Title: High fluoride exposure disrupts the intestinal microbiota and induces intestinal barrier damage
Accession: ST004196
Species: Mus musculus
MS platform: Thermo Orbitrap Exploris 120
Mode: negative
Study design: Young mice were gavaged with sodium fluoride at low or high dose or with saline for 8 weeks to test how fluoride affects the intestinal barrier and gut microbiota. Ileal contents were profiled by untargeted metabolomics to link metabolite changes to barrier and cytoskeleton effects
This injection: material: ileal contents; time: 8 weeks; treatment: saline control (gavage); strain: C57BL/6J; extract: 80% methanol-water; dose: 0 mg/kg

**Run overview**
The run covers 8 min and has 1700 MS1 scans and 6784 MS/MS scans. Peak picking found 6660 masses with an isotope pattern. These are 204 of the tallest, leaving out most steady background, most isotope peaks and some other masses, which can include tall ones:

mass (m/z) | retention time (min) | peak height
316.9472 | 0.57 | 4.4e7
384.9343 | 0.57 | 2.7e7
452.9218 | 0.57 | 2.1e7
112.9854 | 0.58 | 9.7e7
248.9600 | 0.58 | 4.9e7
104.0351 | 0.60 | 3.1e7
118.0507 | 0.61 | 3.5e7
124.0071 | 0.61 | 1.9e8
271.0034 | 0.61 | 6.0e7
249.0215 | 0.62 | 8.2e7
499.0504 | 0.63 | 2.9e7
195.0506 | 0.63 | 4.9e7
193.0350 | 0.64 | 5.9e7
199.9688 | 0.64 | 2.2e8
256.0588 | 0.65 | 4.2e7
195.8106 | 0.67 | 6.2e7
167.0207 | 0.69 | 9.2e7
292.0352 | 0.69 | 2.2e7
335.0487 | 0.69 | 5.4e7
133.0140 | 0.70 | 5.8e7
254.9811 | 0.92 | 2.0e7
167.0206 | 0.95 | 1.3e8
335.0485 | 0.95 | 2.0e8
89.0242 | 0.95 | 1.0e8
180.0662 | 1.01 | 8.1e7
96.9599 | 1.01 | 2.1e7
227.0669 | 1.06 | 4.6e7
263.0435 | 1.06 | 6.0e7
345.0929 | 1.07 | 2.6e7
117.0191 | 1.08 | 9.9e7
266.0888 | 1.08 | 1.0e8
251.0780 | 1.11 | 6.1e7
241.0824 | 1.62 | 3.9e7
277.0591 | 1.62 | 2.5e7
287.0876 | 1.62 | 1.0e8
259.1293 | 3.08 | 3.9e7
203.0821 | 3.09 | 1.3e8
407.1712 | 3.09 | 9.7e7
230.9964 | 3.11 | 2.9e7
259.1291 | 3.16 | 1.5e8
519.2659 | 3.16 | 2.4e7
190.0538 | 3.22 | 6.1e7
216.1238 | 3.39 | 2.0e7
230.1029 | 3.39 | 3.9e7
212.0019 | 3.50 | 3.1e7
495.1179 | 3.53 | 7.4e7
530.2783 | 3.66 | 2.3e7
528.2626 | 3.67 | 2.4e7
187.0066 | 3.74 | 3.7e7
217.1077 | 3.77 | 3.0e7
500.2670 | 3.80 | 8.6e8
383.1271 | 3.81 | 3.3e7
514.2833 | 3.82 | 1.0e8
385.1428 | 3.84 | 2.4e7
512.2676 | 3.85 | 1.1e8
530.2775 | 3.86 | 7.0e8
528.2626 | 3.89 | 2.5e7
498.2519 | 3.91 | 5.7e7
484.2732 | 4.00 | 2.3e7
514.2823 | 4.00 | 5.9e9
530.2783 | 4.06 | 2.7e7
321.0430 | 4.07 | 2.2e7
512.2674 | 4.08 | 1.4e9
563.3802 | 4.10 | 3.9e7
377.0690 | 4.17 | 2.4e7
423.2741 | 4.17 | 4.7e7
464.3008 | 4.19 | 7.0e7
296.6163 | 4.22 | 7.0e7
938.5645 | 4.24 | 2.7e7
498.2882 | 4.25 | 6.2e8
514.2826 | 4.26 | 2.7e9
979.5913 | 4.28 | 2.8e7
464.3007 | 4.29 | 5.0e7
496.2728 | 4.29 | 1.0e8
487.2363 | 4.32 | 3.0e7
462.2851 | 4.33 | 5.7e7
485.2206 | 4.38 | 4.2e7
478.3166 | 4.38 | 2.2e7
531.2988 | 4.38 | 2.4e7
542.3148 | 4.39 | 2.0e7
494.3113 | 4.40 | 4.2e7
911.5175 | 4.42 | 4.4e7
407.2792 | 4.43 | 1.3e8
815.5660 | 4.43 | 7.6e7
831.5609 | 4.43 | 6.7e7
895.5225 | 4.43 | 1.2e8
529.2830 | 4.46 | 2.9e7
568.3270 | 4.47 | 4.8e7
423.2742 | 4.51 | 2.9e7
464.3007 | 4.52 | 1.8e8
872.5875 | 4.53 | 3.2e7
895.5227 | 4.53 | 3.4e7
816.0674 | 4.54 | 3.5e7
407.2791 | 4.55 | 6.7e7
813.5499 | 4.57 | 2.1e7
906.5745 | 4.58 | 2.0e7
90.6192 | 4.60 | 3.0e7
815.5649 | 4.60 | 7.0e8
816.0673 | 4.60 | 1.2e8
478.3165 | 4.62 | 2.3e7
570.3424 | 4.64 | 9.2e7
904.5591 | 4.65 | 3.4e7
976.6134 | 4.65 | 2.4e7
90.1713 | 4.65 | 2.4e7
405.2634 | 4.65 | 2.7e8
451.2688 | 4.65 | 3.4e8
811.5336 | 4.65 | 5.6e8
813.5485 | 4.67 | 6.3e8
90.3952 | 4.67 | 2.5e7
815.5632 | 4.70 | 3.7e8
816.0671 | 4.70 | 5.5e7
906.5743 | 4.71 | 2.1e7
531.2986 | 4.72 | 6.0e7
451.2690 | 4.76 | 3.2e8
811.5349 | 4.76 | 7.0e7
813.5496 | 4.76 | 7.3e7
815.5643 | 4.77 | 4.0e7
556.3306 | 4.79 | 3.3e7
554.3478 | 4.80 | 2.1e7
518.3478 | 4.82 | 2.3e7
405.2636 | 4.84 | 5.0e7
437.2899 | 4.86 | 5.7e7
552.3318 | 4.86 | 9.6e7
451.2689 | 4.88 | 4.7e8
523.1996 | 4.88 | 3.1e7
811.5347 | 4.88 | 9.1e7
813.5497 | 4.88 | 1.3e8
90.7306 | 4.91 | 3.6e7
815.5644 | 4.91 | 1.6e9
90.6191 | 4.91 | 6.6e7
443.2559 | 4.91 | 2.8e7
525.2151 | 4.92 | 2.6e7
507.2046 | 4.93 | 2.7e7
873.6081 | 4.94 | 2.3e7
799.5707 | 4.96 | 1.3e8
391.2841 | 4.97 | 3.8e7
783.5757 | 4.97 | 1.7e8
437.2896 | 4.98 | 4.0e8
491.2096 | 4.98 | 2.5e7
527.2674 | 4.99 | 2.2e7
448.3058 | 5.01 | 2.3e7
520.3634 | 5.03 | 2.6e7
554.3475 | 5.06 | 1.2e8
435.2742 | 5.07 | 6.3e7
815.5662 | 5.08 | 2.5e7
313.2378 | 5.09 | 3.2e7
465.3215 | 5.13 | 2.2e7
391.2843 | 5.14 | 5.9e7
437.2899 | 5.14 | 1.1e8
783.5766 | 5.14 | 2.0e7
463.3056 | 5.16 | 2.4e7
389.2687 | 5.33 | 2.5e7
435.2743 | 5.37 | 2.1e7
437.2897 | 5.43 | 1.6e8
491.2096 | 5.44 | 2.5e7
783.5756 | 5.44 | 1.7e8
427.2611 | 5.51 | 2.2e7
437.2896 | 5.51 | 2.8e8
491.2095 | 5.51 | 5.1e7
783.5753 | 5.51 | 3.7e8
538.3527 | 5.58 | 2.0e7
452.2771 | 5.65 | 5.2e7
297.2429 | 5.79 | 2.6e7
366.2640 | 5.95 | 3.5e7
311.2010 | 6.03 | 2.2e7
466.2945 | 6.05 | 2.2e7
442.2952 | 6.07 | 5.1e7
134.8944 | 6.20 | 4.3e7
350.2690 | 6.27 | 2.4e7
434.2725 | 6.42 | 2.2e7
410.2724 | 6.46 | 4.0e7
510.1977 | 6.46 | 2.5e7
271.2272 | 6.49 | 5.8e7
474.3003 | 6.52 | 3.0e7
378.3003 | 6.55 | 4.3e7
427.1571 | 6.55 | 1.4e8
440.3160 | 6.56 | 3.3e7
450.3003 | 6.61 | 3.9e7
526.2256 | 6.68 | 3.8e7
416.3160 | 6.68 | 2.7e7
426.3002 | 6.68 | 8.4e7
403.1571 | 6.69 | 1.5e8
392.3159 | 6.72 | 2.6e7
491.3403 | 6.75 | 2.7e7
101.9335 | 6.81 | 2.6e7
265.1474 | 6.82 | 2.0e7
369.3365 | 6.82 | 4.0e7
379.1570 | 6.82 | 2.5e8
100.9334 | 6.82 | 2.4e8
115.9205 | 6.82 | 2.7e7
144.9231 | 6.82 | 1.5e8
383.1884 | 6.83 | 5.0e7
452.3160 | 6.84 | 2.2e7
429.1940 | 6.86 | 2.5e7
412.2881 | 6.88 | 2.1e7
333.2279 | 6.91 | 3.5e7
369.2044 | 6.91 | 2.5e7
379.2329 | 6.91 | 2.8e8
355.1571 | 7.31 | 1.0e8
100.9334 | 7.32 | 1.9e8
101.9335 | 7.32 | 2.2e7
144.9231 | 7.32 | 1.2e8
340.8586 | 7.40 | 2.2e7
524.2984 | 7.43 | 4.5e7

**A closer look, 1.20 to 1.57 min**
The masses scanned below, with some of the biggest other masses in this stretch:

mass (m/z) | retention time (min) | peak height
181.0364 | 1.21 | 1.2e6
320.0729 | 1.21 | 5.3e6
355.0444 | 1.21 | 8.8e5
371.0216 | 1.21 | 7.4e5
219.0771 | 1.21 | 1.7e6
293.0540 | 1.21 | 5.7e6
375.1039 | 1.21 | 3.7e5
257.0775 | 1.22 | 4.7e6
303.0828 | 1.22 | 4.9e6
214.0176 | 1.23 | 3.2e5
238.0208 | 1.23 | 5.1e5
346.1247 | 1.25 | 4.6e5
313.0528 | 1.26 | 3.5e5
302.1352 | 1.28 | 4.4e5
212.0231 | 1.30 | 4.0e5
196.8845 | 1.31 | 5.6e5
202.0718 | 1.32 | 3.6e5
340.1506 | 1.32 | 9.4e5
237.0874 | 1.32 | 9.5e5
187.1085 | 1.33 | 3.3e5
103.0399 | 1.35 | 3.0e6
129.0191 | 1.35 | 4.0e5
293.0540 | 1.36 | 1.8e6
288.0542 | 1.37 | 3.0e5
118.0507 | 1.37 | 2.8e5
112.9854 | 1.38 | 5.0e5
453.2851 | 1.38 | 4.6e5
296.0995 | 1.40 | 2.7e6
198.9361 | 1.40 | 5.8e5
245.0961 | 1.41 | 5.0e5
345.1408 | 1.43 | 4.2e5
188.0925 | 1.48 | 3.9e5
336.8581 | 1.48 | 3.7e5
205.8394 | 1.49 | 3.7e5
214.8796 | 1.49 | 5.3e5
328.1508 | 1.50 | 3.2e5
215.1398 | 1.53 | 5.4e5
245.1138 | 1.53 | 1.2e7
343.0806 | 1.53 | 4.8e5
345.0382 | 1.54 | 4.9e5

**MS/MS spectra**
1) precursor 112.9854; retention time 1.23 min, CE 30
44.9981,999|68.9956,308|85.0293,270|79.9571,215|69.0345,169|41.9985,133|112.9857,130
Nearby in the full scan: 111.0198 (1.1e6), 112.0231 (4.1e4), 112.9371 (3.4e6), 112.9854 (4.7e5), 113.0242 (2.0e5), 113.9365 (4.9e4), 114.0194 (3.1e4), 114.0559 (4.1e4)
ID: Likely formula C2HF3O2 ([M-H]-, ion C2F3O2-). The spectrum may be mixed.

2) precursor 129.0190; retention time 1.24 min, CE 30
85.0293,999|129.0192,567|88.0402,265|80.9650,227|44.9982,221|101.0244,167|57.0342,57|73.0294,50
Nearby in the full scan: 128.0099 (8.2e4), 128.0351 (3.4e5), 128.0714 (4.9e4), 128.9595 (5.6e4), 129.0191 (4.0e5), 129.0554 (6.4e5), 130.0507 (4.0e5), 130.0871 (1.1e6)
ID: Likely formula C5H6O4 ([M-H]-, ion C5H5O4-). Estimated probability 0.93.
Peak formulas, by exact mass:
- 44.9982 CHO2- (C4H4O2 lost)
- 57.0342 C3H5O- (C2O3 lost)
- 73.0294 C3H5O2- (C2O2 lost)
- 85.0293 C4H5O2- (CO2 lost)
- 101.0244 C4H5O3- (CO lost)
- 129.0192 C5H5O4- (precursor)
Possible structures for C5H6O4 [M-H]- (probability):
- Citraconic acid, CC(=CC(=O)O)C(=O)O 0.32
- 2-methyl-3,4-dioxobutanoic acid, CC(C(=O)O)C(=O)C=O 0.07
- O=C1CCC(C(=O)O)O1 0.04
- 2,5-dioxopentanoic acid, O=CCCC(=O)C(=O)O 0.04
- something else 0.53

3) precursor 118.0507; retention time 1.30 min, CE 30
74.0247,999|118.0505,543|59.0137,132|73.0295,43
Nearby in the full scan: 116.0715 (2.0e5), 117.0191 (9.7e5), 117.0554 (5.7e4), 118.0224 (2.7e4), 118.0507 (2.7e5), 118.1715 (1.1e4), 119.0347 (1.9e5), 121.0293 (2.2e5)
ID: [M-H]- of C4H9NO3, probably threonine, CC(O)C(N)C(=O)O. Estimated probability 0.78.
Peak formulas, by exact mass:
- 59.0137 C2H3O2- acetate or sugar cross-ring ion
- 73.0295 C3H5O2- (CH3NO lost)
- 74.0247 C2H4NO2- glycinate
- 118.0505 C4H8NO3- (precursor)
Possible structures for C4H9NO3 [M-H]- (probability):
- threonine, CC(O)C(N)C(=O)O 0.78
- something else 0.22

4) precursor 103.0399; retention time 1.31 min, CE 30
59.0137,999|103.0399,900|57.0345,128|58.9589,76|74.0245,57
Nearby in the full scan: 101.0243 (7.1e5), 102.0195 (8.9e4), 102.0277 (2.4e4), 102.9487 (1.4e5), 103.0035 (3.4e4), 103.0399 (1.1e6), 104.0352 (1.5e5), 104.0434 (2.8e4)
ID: The ion is C4H7O3-. Estimated probability 1.00.
Peak formulas, by exact mass:
- 57.0345 C3H5O- (CH2O2 lost)
- 59.0137 C2H3O2- (C2H4O lost)
- 103.0399 C4H7O3- (precursor)

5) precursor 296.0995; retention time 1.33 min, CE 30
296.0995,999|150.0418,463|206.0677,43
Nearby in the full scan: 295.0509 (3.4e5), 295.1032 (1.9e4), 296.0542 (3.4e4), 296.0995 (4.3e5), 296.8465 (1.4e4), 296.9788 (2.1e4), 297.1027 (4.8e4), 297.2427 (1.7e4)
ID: Likely formula C11H15N5O5 ([M-H]-, ion C11H14N5O5-). Estimated probability 0.99. Likely class: Purine nucleosides.
Peak formulas, by exact mass:
- 150.0418 C5H4N5O-
- 206.0677 C8H8N5O2- (C3H6O3 lost)
- 296.0995 C11H14N5O5- (precursor)

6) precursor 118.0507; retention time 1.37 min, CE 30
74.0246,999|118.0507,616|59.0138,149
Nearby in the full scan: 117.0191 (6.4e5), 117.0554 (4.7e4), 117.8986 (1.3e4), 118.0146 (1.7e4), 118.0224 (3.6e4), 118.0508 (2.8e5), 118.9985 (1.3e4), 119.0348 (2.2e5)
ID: [M-H]- of C4H9NO3; best candidate, uncertain: threonine, CC(O)C(N)C(=O)O. Estimated probability 0.70. Likely class: Carboxylic acids and derivatives.
Peak formulas, by exact mass:
- 59.0138 C2H3O2- (C2H5NO lost)
- 74.0246 C2H4NO2- (C2H4O lost)
- 118.0507 C4H8NO3- (precursor)
Possible structures for C4H9NO3 [M-H]- (probability):
- threonine, CC(O)C(N)C(=O)O 0.70
- something else 0.30

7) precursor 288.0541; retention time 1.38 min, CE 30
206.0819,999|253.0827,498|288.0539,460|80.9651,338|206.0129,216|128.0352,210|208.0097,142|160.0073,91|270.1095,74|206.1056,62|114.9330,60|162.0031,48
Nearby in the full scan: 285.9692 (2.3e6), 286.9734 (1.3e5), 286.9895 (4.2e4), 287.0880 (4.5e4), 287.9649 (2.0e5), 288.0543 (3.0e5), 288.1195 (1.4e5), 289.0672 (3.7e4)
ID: Ion formula probably C11H14NO6S-. Estimated probability 0.51. The spectrum may be mixed.
Peak formulas, by exact mass:
- 80.9651 HO3S-
- 128.0352 C5H6NO3-
- 160.0073 C5H6NO3S-
- 206.0129 C6H8NO5S- (C5H6O lost)
- 206.0819 C11H12NO3- (H2O3S lost)
- 288.0539 C11H14NO6S- (precursor)

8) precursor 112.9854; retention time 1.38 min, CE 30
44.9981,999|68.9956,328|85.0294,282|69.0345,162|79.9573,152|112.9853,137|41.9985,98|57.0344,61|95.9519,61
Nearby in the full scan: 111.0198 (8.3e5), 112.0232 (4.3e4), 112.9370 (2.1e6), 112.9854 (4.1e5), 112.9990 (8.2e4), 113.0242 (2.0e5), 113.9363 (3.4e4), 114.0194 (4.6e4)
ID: Likely formula C2HF3O2 ([M-H]-, ion C2F3O2-). The spectrum may be mixed.

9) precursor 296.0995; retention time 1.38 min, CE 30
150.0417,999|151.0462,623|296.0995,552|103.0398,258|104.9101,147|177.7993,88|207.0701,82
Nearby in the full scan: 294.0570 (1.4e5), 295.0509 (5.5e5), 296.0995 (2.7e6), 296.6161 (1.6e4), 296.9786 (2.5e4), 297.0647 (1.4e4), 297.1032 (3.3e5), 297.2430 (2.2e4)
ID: [M-H]- of C11H15N5O5; a weak lead is CC1(O)C(O)C(CO)OC1n1cnc2c(=O)[nH]c(N)nc21 or something close to it. Estimated probability 0.59.
Peak formulas, by exact mass:
- 103.0398 C4H7O3-
- 150.0417 C5H4N5O-
- 296.0995 C11H14N5O5- (precursor)
Possible structures for C11H15N5O5 [M-H]- (probability):
- CC1(O)C(O)C(CO)OC1n1cnc2c(=O)[nH]c(N)nc21 0.13
- 2-O-Methylguanosine, COC1C(O)C(CO)OC1n1cnc2c(=O)[nH]c(N)nc21 0.06
- something else 0.81

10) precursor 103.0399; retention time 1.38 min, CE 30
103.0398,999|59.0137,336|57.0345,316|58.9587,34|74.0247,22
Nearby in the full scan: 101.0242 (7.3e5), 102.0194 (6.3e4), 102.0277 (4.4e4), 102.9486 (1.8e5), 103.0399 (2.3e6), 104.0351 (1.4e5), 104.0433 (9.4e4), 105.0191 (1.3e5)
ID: The ion is C4H7O3-. Estimated probability 1.00.
Peak formulas, by exact mass:
- 57.0345 C3H5O- (CH2O2 lost)
- 59.0137 C2H3O2- (C2H4O lost)
- 103.0398 C4H7O3- (precursor)

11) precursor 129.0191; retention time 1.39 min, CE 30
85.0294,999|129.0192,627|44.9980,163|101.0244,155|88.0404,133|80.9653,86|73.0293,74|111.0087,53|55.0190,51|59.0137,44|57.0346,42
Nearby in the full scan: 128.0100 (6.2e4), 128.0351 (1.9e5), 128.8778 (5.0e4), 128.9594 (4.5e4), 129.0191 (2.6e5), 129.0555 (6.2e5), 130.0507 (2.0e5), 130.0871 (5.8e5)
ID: Likely formula C5H6O4 ([M-H]-, ion C5H5O4-). Estimated probability 0.94.
Peak formulas, by exact mass:
- 44.9980 CHO2- (C4H4O2 lost)
- 55.0190 C3H3O- (C2H2O3 lost)
- 57.0346 C3H5O- (C2O3 lost)
- 59.0137 C2H3O2- (C3H2O2 lost)
- 73.0293 C3H5O2- (C2O2 lost)
- 85.0294 C4H5O2- (CO2 lost)
- 101.0244 C4H5O3- (CO lost)
- 111.0087 C5H3O3- (H2O lost)
- 129.0192 C5H5O4- (precursor)
Possible structures for C5H6O4 [M-H]- (probability):
- Citraconic acid, CC(=CC(=O)O)C(=O)O 0.33
- 2-methyl-3,4-dioxobutanoic acid, CC(C(=O)O)C(=O)C=O 0.07
- O=C1CCC(C(=O)O)O1 0.04
- 2,5-dioxopentanoic acid, O=CCCC(=O)C(=O)O 0.04
- something else 0.52

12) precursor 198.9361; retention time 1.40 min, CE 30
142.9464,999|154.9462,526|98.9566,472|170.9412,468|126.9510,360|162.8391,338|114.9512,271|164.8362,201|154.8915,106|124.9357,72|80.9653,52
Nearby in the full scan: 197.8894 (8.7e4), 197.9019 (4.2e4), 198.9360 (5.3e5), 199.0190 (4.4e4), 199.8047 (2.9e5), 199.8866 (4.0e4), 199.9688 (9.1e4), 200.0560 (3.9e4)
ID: Likely inorganic or metal-containing ion. Estimated probability 0.80.

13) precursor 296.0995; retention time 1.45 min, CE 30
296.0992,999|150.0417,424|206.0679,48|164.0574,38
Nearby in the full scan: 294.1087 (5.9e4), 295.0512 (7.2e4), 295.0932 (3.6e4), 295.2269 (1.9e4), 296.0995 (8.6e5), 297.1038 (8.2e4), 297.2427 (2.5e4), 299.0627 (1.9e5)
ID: Likely formula C11H15N5O5 ([M-H]-, ion C11H14N5O5-). Estimated probability 1.00. Likely class: Purine nucleosides.
Peak formulas, by exact mass:
- 150.0417 C5H4N5O-
- 164.0574 C6H6N5O-
- 206.0679 C8H8N5O2- (C3H6O3 lost)
- 296.0992 C11H14N5O5- (precursor)

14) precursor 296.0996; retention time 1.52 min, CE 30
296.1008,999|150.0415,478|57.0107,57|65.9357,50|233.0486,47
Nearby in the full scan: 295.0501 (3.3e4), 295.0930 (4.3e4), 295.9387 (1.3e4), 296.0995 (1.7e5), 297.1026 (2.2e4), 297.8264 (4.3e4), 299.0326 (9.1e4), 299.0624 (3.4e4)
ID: Likely formula C11H15N5O5 ([M-H]-, ion C11H14N5O5-). Estimated probability 0.84.
Peak formulas, by exact mass:
- 150.0415 C5H4N5O-
- 296.1008 C11H14N5O5- (precursor)
Possible structures for C11H15N5O5 [M-H]- (probability):
- 2-O-Methylguanosine, COC1C(O)C(CO)OC1n1cnc2c(=O)[nH]c(N)nc21 0.26
- CC1(O)C(O)C(CO)OC1n1cnc2c(N)[nH]c(=O)nc21 0.05
- CC1(O)C(CO)OC(n2cnc3c(=O)[nH]c(N)nc32)C1O 0.05
- CC1(CO)OC(n2cnc3c(=O)[nH]c(N)nc32)C(O)C1O 0.03
- something else 0.61

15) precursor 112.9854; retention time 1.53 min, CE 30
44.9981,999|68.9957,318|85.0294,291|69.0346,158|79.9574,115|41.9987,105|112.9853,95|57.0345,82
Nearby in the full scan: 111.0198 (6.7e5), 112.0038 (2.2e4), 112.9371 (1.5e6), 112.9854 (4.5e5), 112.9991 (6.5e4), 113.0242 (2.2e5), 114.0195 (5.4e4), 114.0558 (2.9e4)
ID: Likely formula C2HF3O2 ([M-H]-, ion C2F3O2-). The spectrum may be mixed.

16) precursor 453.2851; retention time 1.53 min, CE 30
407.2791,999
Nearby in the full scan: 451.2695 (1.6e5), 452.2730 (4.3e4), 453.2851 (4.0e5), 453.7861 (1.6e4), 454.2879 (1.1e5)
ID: The ion is C25H41O7-. Estimated probability 0.98. Likely class: Steroids and steroid derivatives.
Peak formulas, by exact mass:
- 407.2791 C24H39O5- (CH2O2 lost)

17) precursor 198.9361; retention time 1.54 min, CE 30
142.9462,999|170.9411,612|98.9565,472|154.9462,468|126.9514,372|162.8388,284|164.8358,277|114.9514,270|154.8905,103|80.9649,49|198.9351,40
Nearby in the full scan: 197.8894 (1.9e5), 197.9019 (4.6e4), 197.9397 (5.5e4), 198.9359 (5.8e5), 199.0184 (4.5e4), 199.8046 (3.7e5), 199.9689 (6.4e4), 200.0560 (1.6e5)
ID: Likely inorganic or metal-containing ion. Estimated probability 0.80.

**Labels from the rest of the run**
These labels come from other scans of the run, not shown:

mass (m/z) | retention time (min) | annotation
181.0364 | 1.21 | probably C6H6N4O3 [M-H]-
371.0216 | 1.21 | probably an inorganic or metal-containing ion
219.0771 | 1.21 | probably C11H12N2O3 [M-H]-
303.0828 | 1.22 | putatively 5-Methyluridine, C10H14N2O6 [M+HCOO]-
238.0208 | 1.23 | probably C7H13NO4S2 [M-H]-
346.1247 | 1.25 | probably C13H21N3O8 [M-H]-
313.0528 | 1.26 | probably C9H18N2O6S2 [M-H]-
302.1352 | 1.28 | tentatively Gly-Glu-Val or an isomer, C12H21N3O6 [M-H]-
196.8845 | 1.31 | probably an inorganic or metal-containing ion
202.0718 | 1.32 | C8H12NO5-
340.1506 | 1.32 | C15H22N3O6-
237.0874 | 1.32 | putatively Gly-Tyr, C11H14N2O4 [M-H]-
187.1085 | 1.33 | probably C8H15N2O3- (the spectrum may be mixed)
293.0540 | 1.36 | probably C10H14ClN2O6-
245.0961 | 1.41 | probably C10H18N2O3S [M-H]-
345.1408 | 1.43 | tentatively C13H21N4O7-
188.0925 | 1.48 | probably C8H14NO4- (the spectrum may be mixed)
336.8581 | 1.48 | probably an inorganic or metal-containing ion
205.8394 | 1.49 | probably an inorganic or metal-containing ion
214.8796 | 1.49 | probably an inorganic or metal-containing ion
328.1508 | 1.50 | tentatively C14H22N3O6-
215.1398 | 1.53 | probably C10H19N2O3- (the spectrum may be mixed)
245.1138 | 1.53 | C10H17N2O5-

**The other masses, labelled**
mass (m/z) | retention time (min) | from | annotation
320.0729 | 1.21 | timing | probably [M+NO3]- of the molecule that gives 303.0828 (putatively 5-Methyluridine)
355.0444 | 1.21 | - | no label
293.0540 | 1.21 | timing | probably [M+Cl]- of the molecule that gives 303.0828 (putatively 5-Methyluridine)
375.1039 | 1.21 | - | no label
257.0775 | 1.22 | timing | probably [M-H]- of the molecule that gives 303.0828 (putatively 5-Methyluridine)
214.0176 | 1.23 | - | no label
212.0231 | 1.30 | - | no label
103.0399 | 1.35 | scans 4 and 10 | C4H7O3-
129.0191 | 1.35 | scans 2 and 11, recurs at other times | probably C5H6O4 [M-H]- (perhaps background, or a peak's tail)
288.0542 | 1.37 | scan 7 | tentatively C11H14NO6S- (the spectrum may be mixed)
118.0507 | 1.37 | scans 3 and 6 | likely threonine, C4H9NO3 [M-H]-
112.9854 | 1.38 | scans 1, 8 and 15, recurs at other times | probably C2HF3O2 [M-H]- (the spectrum may be mixed) (perhaps background, or a peak's tail)
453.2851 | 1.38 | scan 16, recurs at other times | C25H41O7- (perhaps background, or a peak's tail)
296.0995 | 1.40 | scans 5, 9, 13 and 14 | tentatively CC1(O)C(O)C(CO)OC1n1cnc2c(=O)[nH]c(N)nc21 or an isomer, C11H15N5O5 [M-H]-
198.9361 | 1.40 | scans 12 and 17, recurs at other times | probably an inorganic or metal-containing ion (perhaps background, or a peak's tail)
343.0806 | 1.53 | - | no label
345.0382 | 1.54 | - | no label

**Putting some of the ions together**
- At 1.22 min, 4 masses probably come from one molecule, putatively 5-Methyluridine (C10H14N2O6): 303.0828 [M+HCOO]-, 257.0775 [M-H]-, 293.0540 [M+Cl]- and 320.0729 [M+NO3]-.